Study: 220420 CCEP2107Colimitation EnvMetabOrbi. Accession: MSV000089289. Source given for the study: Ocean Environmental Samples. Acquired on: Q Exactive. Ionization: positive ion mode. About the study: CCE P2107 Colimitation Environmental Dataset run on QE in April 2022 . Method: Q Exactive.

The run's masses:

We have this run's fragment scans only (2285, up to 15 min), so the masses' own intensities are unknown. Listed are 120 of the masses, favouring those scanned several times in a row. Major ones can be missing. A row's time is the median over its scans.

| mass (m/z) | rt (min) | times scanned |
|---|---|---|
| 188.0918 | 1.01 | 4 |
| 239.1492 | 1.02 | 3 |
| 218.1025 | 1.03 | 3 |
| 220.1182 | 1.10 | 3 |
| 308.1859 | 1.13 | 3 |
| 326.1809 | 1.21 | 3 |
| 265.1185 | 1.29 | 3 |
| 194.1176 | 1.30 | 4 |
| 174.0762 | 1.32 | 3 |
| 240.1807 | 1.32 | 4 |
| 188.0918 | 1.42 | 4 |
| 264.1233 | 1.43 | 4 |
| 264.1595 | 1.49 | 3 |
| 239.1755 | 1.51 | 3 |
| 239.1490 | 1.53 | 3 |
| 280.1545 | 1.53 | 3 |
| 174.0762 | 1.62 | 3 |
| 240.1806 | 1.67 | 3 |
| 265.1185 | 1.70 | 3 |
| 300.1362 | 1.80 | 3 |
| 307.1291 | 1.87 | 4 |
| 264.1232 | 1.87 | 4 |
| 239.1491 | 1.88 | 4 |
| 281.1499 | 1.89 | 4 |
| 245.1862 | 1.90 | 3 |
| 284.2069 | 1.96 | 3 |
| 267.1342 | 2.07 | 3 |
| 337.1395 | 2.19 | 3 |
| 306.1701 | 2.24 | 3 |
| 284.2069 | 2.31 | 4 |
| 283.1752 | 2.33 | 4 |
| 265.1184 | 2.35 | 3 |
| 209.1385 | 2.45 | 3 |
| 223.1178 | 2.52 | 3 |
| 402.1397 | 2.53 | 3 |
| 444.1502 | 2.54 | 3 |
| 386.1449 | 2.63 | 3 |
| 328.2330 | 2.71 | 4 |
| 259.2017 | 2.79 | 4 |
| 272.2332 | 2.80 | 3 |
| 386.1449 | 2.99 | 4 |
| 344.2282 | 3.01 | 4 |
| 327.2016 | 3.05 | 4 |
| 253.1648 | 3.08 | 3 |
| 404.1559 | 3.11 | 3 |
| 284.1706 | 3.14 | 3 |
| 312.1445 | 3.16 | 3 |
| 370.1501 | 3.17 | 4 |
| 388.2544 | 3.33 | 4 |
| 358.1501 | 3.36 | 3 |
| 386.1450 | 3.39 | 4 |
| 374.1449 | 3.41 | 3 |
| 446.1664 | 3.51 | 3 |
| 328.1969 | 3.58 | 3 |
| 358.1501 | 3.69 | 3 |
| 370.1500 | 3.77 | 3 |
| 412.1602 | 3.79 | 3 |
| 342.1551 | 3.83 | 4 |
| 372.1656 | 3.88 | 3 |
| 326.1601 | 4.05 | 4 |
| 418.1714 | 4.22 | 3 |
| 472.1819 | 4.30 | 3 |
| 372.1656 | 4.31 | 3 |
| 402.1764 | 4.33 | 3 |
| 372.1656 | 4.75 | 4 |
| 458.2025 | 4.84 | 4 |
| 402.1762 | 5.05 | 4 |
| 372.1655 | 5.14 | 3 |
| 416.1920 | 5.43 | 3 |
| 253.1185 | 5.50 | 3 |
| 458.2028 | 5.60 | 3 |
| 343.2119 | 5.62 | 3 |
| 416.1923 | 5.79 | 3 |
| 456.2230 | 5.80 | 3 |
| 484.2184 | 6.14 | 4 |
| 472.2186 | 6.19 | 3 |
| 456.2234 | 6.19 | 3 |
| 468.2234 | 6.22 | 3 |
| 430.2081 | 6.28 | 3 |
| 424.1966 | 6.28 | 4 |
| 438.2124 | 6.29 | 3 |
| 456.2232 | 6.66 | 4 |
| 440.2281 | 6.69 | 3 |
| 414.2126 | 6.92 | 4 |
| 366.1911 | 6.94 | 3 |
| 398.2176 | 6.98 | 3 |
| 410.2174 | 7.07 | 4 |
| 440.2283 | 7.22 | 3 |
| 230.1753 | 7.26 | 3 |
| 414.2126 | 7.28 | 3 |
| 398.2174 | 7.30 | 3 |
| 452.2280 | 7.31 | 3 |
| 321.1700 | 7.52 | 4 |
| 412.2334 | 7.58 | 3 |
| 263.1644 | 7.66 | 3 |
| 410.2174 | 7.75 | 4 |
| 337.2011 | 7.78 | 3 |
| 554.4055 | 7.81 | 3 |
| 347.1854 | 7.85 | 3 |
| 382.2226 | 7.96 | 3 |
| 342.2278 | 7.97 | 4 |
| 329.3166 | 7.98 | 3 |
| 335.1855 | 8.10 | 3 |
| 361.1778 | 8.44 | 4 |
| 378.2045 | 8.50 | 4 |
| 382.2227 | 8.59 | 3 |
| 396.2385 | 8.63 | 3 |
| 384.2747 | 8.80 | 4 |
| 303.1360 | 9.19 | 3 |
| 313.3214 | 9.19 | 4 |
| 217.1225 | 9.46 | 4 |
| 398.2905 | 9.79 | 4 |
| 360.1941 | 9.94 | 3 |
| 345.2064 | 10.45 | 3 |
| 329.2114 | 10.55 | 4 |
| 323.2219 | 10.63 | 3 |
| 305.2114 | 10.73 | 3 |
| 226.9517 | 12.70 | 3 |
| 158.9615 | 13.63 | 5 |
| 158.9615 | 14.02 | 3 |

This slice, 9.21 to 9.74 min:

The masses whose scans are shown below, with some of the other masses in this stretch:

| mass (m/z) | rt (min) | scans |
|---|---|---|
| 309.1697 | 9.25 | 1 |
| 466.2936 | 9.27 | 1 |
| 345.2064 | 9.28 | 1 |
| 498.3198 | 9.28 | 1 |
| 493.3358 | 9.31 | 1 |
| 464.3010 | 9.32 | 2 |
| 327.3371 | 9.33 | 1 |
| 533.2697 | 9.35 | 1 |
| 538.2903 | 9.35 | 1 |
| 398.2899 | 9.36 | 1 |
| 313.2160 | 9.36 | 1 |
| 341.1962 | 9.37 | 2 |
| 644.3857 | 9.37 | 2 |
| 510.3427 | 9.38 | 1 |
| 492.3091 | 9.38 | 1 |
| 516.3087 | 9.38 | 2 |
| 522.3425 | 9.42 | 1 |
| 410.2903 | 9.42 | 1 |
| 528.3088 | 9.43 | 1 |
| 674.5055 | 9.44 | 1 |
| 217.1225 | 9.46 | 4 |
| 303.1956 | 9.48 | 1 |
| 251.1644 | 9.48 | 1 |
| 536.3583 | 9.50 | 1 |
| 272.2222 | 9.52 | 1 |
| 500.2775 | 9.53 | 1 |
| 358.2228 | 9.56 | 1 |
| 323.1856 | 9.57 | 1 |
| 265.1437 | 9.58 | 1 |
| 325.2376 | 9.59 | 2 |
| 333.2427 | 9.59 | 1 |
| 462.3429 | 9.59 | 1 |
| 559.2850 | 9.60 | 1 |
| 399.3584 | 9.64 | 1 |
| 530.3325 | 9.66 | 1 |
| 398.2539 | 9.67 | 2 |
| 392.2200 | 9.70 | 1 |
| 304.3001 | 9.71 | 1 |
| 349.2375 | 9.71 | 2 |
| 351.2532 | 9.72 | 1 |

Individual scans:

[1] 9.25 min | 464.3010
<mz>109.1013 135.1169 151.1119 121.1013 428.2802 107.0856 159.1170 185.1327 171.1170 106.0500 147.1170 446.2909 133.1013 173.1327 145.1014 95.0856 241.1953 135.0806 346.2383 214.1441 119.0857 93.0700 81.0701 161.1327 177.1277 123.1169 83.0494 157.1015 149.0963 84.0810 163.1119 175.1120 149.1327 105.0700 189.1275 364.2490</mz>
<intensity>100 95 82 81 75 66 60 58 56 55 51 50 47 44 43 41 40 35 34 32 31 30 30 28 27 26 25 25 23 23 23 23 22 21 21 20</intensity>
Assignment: The ion is C26H42NO6+. (p = 1.00).
Fragment ions:
- m/z 81.0701 C6H9+
- m/z 83.0494 C5H7O+
- m/z 84.0810 C5H10N+
- m/z 93.0700 C7H9+
- m/z 95.0856 C7H11+
- m/z 105.0700 C8H9+
- m/z 106.0500 C3H8NO3+
- m/z 107.0856 C8H11+
- m/z 109.1013 C8H13+
- m/z 119.0857 C9H11+
- m/z 121.1013 C9H13+
- m/z 123.1169 C9H15+
- m/z 135.0806 C9H11O+
- m/z 135.1169 C10H15+
- m/z 145.1014 C11H13+
- m/z 147.1170 C11H15+
- m/z 149.0963 C10H13O+
- m/z 149.1327 C11H17+
- m/z 151.1119 C10H15O+
- m/z 157.1015 C12H13+
- m/z 159.1170 C12H15+
- m/z 161.1327 C12H17+
- m/z 163.1119 C11H15O+
- m/z 171.1170 C13H15+
- m/z 173.1327 C13H17+
- m/z 175.1120 C12H15O+
- m/z 177.1277 C12H17O+
- m/z 185.1327 C14H17+
- m/z 189.1275 C13H17O+
- m/z 214.1441 C11H20NO3+
- m/z 241.1953 C18H25+
- m/z 346.2383 C21H32NO3+
- m/z 364.2490 C21H34NO4+
- m/z 428.2802 C26H38NO4+
- m/z 446.2909 C26H40NO5+

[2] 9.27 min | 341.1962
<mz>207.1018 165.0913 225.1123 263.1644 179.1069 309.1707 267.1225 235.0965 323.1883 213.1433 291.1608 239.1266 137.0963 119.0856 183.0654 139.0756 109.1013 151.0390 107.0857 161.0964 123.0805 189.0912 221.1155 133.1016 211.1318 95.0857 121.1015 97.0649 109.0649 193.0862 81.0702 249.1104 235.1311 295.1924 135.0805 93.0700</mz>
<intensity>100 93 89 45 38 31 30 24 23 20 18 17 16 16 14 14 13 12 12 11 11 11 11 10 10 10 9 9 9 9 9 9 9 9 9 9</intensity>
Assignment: The ion is C18H29O6+. (p = 0.99).
Fragment ions:
- m/z 81.0702 C6H9+
- m/z 93.0700 C7H9+
- m/z 95.0857 C7H11+
- m/z 97.0649 C6H9O+
- m/z 107.0857 C8H11+
- m/z 109.0649 C7H9O+
- m/z 109.1013 C8H13+
- m/z 119.0856 C9H11+
- m/z 121.1015 C9H13+
- m/z 123.0805 C8H11O+
- m/z 135.0805 C9H11O+
- m/z 137.0963 C9H13O+
- m/z 139.0756 C8H11O2+
- m/z 151.0390 C8H7O3+
- m/z 161.0964 C11H13O+
- m/z 165.0913 C10H13O2+
- m/z 179.1069 C11H15O2+
- m/z 183.0654 C9H11O4+
- m/z 193.0862 C11H13O3+
- m/z 207.1018 C12H15O3+
- m/z 225.1123 C12H17O4+
- m/z 263.1644 C16H23O3+
- m/z 267.1225 C14H19O5+
- m/z 309.1707 C17H25O5+

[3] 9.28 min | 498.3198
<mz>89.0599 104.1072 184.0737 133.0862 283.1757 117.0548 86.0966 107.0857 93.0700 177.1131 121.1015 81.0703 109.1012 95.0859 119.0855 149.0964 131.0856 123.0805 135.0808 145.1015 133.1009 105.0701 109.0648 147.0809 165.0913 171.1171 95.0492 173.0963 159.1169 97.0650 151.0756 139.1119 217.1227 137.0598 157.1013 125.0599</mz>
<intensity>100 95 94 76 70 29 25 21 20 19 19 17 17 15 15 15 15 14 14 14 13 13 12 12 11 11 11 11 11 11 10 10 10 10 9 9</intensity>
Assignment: Ion C23H49NO8P+, likely [M+H]+ of C23H48NO8P; structure open. (p = 0.91). Likely class: Glycerophospholipids. A better scan would help confirm this.
Fragment ions:
- m/z 81.0703 C6H9+
- m/z 86.0966 C5H12N+
- m/z 89.0599 C4H9O2+
- m/z 93.0700 C7H9+
- m/z 95.0492 C6H7O+
- m/z 95.0859 C7H11+
- m/z 97.0650 C6H9O+
- m/z 104.1072 C5H14NO+
- m/z 105.0701 C8H9+
- m/z 107.0857 C8H11+
- m/z 109.0648 C7H9O+
- m/z 109.1012 C8H13+
- m/z 117.0548 C5H9O3+
- m/z 119.0855 C9H11+
- m/z 121.1015 C9H13+
- m/z 123.0805 C8H11O+
- m/z 125.0599 C7H9O2+
- m/z 131.0856 C10H11+
- m/z 135.0808 C9H11O+
- m/z 137.0598 C8H9O2+
- m/z 139.1119 C9H15O+
- m/z 145.1015 C11H13+
- m/z 147.0809 C10H11O+
- m/z 149.0964 C10H13O+
- m/z 151.0756 C9H11O2+
- m/z 157.1013 C12H13+
- m/z 159.1169 C12H15+
- m/z 165.0913 C10H13O2+
- m/z 171.1171 C13H15+
- m/z 173.0963 C12H13O+
- m/z 177.1131 C8H17O4+
- m/z 184.0737 C5H15NO4P+
- m/z 217.1227 C14H17O2+

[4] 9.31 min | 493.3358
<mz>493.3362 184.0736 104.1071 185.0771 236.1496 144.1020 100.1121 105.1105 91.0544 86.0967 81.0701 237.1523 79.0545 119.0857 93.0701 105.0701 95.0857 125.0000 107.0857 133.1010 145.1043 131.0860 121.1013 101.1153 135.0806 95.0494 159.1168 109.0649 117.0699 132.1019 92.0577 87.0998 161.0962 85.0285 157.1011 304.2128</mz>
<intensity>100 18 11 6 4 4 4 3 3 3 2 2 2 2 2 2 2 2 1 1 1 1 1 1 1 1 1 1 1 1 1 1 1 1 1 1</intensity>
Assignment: Small ions: 144.1020 C7H14NO2+, 135.0806 C9H11O+, 131.0860 C10H11+, 121.1013 C9H13+, 119.0857 C9H11+, 107.0857 C8H11+, 105.0701 C8H9+, 104.1071 C5H14NO+, 100.1121 C6H14N+, 95.0857 C7H11+, 95.0494 C6H7O+, 93.0701 C7H9+, 91.0544 C7H7+, 86.0967 C5H12N+, 81.0701 C6H9+, 79.0545 C6H7+. Commonly read as 104.1071 (choline), 91.0544 (benzyl or tropylium), though other structures fit. No confident formula. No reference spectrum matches.

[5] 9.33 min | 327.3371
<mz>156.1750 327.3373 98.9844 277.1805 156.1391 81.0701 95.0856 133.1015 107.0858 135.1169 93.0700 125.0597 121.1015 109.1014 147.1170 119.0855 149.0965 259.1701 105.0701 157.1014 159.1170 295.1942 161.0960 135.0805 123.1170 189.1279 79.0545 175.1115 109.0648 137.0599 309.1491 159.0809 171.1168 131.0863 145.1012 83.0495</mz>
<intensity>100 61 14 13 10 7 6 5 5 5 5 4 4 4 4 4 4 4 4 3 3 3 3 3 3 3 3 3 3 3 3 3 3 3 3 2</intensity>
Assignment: Tentative composition C20H43N2O+. A better scan would help confirm this. (p = 0.71).
Fragment ions:
- m/z 81.0701 C6H9+
- m/z 93.0700 C7H9+
- m/z 95.0856 C7H11+
- m/z 107.0858 C8H11+
- m/z 135.1169 C10H15+
- m/z 156.1391 C9H18NO+
- m/z 156.1750 C10H22N+
- m/z 327.3373 C20H43N2O+ (precursor)

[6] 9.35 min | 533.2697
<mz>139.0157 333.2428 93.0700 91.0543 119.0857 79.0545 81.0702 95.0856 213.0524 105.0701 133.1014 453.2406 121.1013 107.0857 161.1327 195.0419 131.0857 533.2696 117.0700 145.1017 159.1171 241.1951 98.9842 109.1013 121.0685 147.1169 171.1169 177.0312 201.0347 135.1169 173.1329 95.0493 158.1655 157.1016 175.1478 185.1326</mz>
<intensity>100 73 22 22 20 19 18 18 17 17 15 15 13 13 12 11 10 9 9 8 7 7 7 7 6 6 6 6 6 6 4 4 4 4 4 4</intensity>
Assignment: Small ions: 171.1169 C13H15+, 161.1327 C12H17+, 159.1171 C12H15+, 147.1169 C11H15+, 145.1017 C11H13+, 135.1169 C10H15+, 131.0857 C10H11+, 121.1013 C9H13+, 119.0857 C9H11+, 117.0700 C9H9+, 109.1013 C8H13+, 107.0857 C8H11+, 105.0701 C8H9+, 95.0856 C7H11+, 93.0700 C7H9+, 91.0543 C7H7+, 81.0702 C6H9+, 79.0545 C6H7+. Commonly read as 91.0543 (benzyl or tropylium), though other structures fit. No confident formula. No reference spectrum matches.

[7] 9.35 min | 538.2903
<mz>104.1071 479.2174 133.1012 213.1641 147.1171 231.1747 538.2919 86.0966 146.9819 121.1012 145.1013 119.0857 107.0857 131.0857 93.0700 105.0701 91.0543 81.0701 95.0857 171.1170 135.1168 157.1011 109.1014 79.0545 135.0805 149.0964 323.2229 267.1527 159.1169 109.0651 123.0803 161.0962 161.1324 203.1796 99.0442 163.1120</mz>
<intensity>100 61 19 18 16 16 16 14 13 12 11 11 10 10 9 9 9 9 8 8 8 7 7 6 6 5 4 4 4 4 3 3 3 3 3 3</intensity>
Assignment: Tentative composition C26H46NNaO7P+. (p = 0.65).
Fragment ions:
- m/z 79.0545 C6H7+
- m/z 81.0701 C6H9+
- m/z 86.0966 C5H12N+
- m/z 91.0543 C7H7+
- m/z 93.0700 C7H9+
- m/z 95.0857 C7H11+
- m/z 104.1071 C5H14NO+
- m/z 105.0701 C8H9+
- m/z 107.0857 C8H11+
- m/z 109.0651 C7H9O+
- m/z 109.1014 C8H13+
- m/z 119.0857 C9H11+
- m/z 121.1012 C9H13+
- m/z 131.0857 C10H11+
- m/z 135.0805 C9H11O+
- m/z 135.1168 C10H15+
- m/z 145.1013 C11H13+
- m/z 146.9819 C2H5NaO4P+
- m/z 147.1171 C11H15+
- m/z 149.0964 C10H13O+
- m/z 157.1011 C12H13+
- m/z 159.1169 C12H15+
- m/z 171.1170 C13H15+
- m/z 213.1641 C16H21+
- m/z 231.1747 C16H23O+
- m/z 323.2229 C19H31O4+
- m/z 479.2174 C23H37NaO7P+
- m/z 538.2919 C26H46NNaO7P+ (precursor)

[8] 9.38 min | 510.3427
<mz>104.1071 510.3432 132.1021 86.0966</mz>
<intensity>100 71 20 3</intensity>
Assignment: Likely LDGCC 18:4, CCC=CCC=CCC=CCC=CCCCCC(=O)OCC(O)COC(OCC[N+](C)(C)C)C(=O)[O-] or a close isomer (C28H47NO7, [M+H]+). (p = 0.78). Likely class: Fatty Acyls.
Fragment ions:
- m/z 104.1071 C5H14NO+
- m/z 132.1021 C6H14NO2+
- m/z 510.3432 C28H48NO7+ (precursor)

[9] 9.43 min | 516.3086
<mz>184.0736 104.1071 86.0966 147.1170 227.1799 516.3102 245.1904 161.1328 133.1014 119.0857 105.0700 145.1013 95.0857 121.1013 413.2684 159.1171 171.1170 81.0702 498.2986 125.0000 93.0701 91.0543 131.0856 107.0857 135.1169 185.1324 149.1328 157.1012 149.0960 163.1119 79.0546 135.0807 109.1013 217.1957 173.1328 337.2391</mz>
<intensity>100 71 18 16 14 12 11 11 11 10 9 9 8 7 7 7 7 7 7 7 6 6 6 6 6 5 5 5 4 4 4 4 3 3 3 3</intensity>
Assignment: lysophosphatidylcholine; LPC 18:4; C26H46NO7P; [M+H]+.
Fragment ions:
- m/z 81.0702 C6H9+
- m/z 86.0966 C5H12N+
- m/z 91.0543 C7H7+
- m/z 93.0701 C7H9+
- m/z 95.0857 C7H11+
- m/z 104.1071 C5H14NO+
- m/z 105.0700 C8H9+
- m/z 107.0857 C8H11+
- m/z 119.0857 C9H11+
- m/z 121.1013 C9H13+
- m/z 125.0000 C2H6O4P+
- m/z 131.0856 C10H11+
- m/z 135.1169 C10H15+
- m/z 145.1013 C11H13+
- m/z 147.1170 C11H15+
- m/z 149.0960 C10H13O+
- m/z 149.1328 C11H17+
- m/z 157.1012 C12H13+
- m/z 159.1171 C12H15+
- m/z 161.1328 C12H17+
- m/z 171.1170 C13H15+
- m/z 184.0736 C5H15NO4P+
- m/z 185.1324 C14H17+
- m/z 227.1799 C17H23+
- m/z 245.1904 C17H25O+
- m/z 413.2684 C26H37O4+
- m/z 498.2986 C26H45NO6P+
- m/z 516.3102 C26H47NO7P+ (precursor)

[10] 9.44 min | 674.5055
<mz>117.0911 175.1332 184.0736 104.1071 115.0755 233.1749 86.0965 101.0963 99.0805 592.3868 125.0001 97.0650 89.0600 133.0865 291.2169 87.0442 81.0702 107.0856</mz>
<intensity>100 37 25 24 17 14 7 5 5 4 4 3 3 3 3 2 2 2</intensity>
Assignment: The ion is C33H72NO12+. (p = 0.97). Likely class: Organooxygen compounds.
Fragment ions:
- m/z 99.0805 C6H11O+
- m/z 101.0963 C6H13O+
- m/z 115.0755 C6H11O2+
- m/z 117.0911 C6H13O2+
- m/z 175.1332 C9H19O3+
- m/z 233.1749 C12H25O4+

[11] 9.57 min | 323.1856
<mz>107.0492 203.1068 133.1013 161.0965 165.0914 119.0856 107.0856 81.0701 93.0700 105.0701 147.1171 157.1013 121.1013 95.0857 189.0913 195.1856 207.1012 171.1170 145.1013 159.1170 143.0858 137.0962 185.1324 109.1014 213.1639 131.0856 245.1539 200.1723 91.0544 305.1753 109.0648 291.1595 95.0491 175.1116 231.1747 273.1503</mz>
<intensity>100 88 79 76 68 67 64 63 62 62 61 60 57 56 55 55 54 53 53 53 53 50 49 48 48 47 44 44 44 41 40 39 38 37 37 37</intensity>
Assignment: The ion is C18H27O5+. (p = 1.00).
Fragment ions:
- m/z 81.0701 C6H9+
- m/z 91.0544 C7H7+
- m/z 93.0700 C7H9+
- m/z 95.0491 C6H7O+
- m/z 95.0857 C7H11+
- m/z 105.0701 C8H9+
- m/z 107.0492 C7H7O+
- m/z 107.0856 C8H11+
- m/z 109.0648 C7H9O+
- m/z 109.1014 C8H13+
- m/z 119.0856 C9H11+
- m/z 121.1013 C9H13+
- m/z 131.0856 C10H11+
- m/z 137.0962 C9H13O+
- m/z 143.0858 C11H11+
- m/z 145.1013 C11H13+
- m/z 147.1171 C11H15+
- m/z 157.1013 C12H13+
- m/z 159.1170 C12H15+
- m/z 161.0965 C11H13O+
- m/z 165.0914 C10H13O2+
- m/z 171.1170 C13H15+
- m/z 175.1116 C12H15O+
- m/z 185.1324 C14H17+
- m/z 189.0913 C12H13O2+
- m/z 203.1068 C13H15O2+
- m/z 207.1012 C12H15O3+
- m/z 213.1639 C16H21+
- m/z 231.1747 C16H23O+
- m/z 245.1539 C16H21O2+
- m/z 291.1595 C17H23O4+
- m/z 305.1753 C18H25O4+

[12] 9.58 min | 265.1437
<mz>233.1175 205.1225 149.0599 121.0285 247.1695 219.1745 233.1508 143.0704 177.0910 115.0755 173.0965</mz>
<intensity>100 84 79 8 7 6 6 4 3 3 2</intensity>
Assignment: Ion C15H21O4+, likely [M+H]+ of C15H20O4; structure open. (p = 0.99). Likely class: Organooxygen compounds.
Candidates for C15H20O4 [M+H]+, with the chance of each:
- 44% methyl 6-(4-ethoxyphenyl)-6-oxohexanoate, CCOc1ccc(C(=O)CCCCC(=O)OC)cc1
- 56% something else
Fragment ions:
- m/z 121.0285 C7H5O2+
- m/z 149.0599 C9H9O2+
- m/z 205.1225 C13H17O2+
- m/z 233.1175 C14H17O3+

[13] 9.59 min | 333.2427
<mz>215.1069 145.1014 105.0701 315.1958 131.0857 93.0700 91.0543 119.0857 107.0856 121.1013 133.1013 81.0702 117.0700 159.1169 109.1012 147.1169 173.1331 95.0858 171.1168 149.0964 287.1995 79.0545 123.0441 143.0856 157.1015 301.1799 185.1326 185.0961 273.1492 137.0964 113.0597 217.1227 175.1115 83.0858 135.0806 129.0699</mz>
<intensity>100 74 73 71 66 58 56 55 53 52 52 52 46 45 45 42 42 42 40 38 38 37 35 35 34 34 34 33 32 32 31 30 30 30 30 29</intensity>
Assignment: The ion is C21H33O3+. (p = 1.00).
Fragment ions:
- m/z 79.0545 C6H7+
- m/z 81.0702 C6H9+
- m/z 83.0858 C6H11+
- m/z 91.0543 C7H7+
- m/z 93.0700 C7H9+
- m/z 95.0858 C7H11+
- m/z 105.0701 C8H9+
- m/z 107.0856 C8H11+
- m/z 109.1012 C8H13+
- m/z 113.0597 C6H9O2+
- m/z 117.0700 C9H9+
- m/z 119.0857 C9H11+
- m/z 121.1013 C9H13+
- m/z 123.0441 C7H7O2+
- m/z 129.0699 C10H9+
- m/z 131.0857 C10H11+
- m/z 135.0806 C9H11O+
- m/z 137.0964 C9H13O+
- m/z 143.0856 C11H11+
- m/z 145.1014 C11H13+
- m/z 147.1169 C11H15+
- m/z 149.0964 C10H13O+
- m/z 157.1015 C12H13+
- m/z 159.1169 C12H15+
- m/z 171.1168 C13H15+
- m/z 173.1331 C13H17+
- m/z 175.1115 C12H15O+
- m/z 185.1326 C14H17+
- m/z 217.1227 C14H17O2+

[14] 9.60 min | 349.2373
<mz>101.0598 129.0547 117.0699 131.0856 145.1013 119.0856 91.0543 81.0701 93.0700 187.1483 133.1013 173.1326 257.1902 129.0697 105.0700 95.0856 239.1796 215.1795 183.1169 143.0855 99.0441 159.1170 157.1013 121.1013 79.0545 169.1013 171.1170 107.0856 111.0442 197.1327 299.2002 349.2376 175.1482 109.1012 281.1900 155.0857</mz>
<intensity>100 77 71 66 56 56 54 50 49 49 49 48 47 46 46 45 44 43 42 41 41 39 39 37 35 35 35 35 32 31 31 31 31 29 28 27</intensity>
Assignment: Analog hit: FA 20:4;O | [M+H-H2O]+ | delta +46.0055 | +CH2O2. Ion formula C21H33O4+. The formula is firmer than the structure.
Fragment ions:
- m/z 79.0545 C6H7+
- m/z 81.0701 C6H9+
- m/z 91.0543 C7H7+
- m/z 93.0700 C7H9+
- m/z 95.0856 C7H11+
- m/z 101.0598 C5H9O2+
- m/z 105.0700 C8H9+
- m/z 107.0856 C8H11+
- m/z 109.1012 C8H13+
- m/z 117.0699 C9H9+
- m/z 119.0856 C9H11+
- m/z 121.1013 C9H13+
- m/z 129.0697 C10H9+
- m/z 131.0856 C10H11+
- m/z 143.0855 C11H11+
- m/z 145.1013 C11H13+
- m/z 157.1013 C12H13+
- m/z 159.1170 C12H15+
- m/z 169.1013 C13H13+
- m/z 171.1170 C13H15+
- m/z 173.1326 C13H17+
- m/z 175.1482 C13H19+
- m/z 183.1169 C14H15+
- m/z 187.1483 C14H19+
- m/z 257.1902 C18H25O+
- m/z 349.2376 C21H33O4+ (precursor)

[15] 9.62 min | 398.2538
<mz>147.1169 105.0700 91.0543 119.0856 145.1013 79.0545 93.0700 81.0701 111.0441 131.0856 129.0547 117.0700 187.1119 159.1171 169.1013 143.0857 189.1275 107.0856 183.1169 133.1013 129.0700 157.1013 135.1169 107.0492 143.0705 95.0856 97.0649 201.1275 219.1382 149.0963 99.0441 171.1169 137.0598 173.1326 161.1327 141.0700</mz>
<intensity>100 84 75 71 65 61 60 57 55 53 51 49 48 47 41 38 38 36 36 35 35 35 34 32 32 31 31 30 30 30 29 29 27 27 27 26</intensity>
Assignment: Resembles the [M+NH4]+ spectrum of 7-hydroxy-1,4a-dimethyl-9-oxo-7-propan-2-yl-2,3,4,4b,5,6,10,10a-octahydrophenanthrene-1-carboxylic acid (CC(C)C1(O)C=C2C(=O)CC3C(C)(C(=O)O)CCCC3(C)C2CC1, m/z 352.2482); the precursor differs by +CH2O2. Likely C21H32O6, observed as [M+NH4]+. Treat the relationship as a lead only.
Fragment ions:
- m/z 79.0545 C6H7+
- m/z 81.0701 C6H9+
- m/z 91.0543 C7H7+
- m/z 93.0700 C7H9+
- m/z 95.0856 C7H11+
- m/z 97.0649 C6H9O+
- m/z 105.0700 C8H9+
- m/z 107.0856 C8H11+
- m/z 111.0441 C6H7O2+
- m/z 117.0700 C9H9+
- m/z 119.0856 C9H11+
- m/z 129.0700 C10H9+
- m/z 131.0856 C10H11+
- m/z 137.0598 C8H9O2+
- m/z 143.0705 C7H11O3+
- m/z 143.0857 C11H11+
- m/z 145.1013 C11H13+
- m/z 147.1169 C11H15+
- m/z 149.0963 C10H13O+
- m/z 157.1013 C12H13+
- m/z 159.1171 C12H15+
- m/z 169.1013 C13H13+
- m/z 171.1169 C13H15+
- m/z 173.1326 C13H17+
- m/z 183.1169 C14H15+
- m/z 219.1382 C14H19O2+

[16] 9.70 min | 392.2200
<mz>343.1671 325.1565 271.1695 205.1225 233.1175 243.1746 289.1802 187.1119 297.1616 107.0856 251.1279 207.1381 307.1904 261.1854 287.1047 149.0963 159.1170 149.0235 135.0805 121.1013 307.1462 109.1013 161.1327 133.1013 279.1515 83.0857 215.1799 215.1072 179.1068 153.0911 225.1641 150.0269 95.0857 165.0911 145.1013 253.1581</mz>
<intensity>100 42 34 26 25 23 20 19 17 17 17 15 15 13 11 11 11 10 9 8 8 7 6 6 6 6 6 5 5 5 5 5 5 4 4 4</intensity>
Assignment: The ion is C19H35ClNO5+. (p = 0.91).
Fragment ions:
- m/z 83.0857 C6H11+
- m/z 95.0857 C7H11+
- m/z 107.0856 C8H11+
- m/z 109.1013 C8H13+
- m/z 121.1013 C9H13+
- m/z 135.0805 C9H11O+
- m/z 145.1013 C11H13+
- m/z 149.0235 C8H5O3+
- m/z 149.0963 C10H13O+
- m/z 153.0911 C9H13O2+
- m/z 159.1170 C12H15+
- m/z 161.1327 C12H17+
- m/z 165.0911 C10H13O2+
- m/z 179.1068 C11H15O2+
- m/z 187.1119 C13H15O+
- m/z 205.1225 C13H17O2+
- m/z 207.1381 C13H19O2+
- m/z 215.1072 C14H15O2+
- m/z 215.1799 C16H23+
- m/z 225.1641 C17H21+
- m/z 243.1746 C17H23O+
- m/z 261.1854 C17H25O2+
- m/z 279.1515 C17H24ClO+
- m/z 297.1616 C17H26ClO2+
- m/z 307.1462 C18H24ClO2+
- m/z 325.1565 C18H26ClO3+
- m/z 343.1671 C18H28ClO4+

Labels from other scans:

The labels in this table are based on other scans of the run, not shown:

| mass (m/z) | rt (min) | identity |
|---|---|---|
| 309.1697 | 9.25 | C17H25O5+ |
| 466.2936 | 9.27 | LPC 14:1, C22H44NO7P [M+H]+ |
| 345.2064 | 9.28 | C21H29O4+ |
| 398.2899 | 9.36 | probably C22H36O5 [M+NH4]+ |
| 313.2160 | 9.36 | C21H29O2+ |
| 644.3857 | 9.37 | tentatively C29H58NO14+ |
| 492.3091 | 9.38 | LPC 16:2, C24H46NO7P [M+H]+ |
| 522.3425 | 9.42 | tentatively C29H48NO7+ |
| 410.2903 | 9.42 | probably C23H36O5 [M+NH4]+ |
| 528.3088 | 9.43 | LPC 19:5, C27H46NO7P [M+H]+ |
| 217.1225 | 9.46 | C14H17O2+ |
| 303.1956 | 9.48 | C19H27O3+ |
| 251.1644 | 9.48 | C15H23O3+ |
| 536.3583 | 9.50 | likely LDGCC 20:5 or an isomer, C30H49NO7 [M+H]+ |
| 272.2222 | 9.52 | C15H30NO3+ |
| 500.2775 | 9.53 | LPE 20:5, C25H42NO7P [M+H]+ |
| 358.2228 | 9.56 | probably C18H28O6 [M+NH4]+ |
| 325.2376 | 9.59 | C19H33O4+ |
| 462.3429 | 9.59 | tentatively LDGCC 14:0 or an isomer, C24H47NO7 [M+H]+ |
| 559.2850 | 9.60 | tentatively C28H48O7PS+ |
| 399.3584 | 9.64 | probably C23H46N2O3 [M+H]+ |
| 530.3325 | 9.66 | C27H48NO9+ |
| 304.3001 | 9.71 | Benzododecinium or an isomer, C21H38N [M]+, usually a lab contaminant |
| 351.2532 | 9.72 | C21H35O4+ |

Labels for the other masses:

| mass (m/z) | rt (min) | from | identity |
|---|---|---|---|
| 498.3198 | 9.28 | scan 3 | probably C23H48NO8P [M+H]+ |
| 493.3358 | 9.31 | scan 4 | unknown |
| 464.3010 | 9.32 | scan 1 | C26H42NO6+ |
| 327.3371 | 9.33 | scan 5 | tentatively C20H43N2O+ |
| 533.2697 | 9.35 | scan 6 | unknown |
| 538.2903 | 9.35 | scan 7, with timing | probably [M+Na]+ of the molecule that gives 516.3087 (LPC 18:4) |
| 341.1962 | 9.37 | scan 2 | C18H29O6+ |
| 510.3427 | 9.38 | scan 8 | likely LDGCC 18:4 or an isomer, C28H47NO7 [M+H]+ |
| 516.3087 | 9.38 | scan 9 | LPC 18:4, C26H46NO7P [M+H]+ |
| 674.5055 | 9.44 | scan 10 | C33H72NO12+ |
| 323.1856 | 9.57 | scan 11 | C18H27O5+ |
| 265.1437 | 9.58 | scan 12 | probably C15H20O4 [M+H]+ |
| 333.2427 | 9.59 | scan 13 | C21H33O3+ |
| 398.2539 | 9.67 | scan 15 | probably C21H32O6 [M+NH4]+ |
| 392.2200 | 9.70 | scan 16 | C19H35ClNO5+ |
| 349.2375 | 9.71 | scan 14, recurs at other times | C21H33O4+ (perhaps background, or a peak's tail) |

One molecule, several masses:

- At 9.38 min, 2 masses probably come from one molecule, LPC 18:4 (C26H46NO7P): 516.3087 [M+H]+ and 538.2903 [M+Na]+.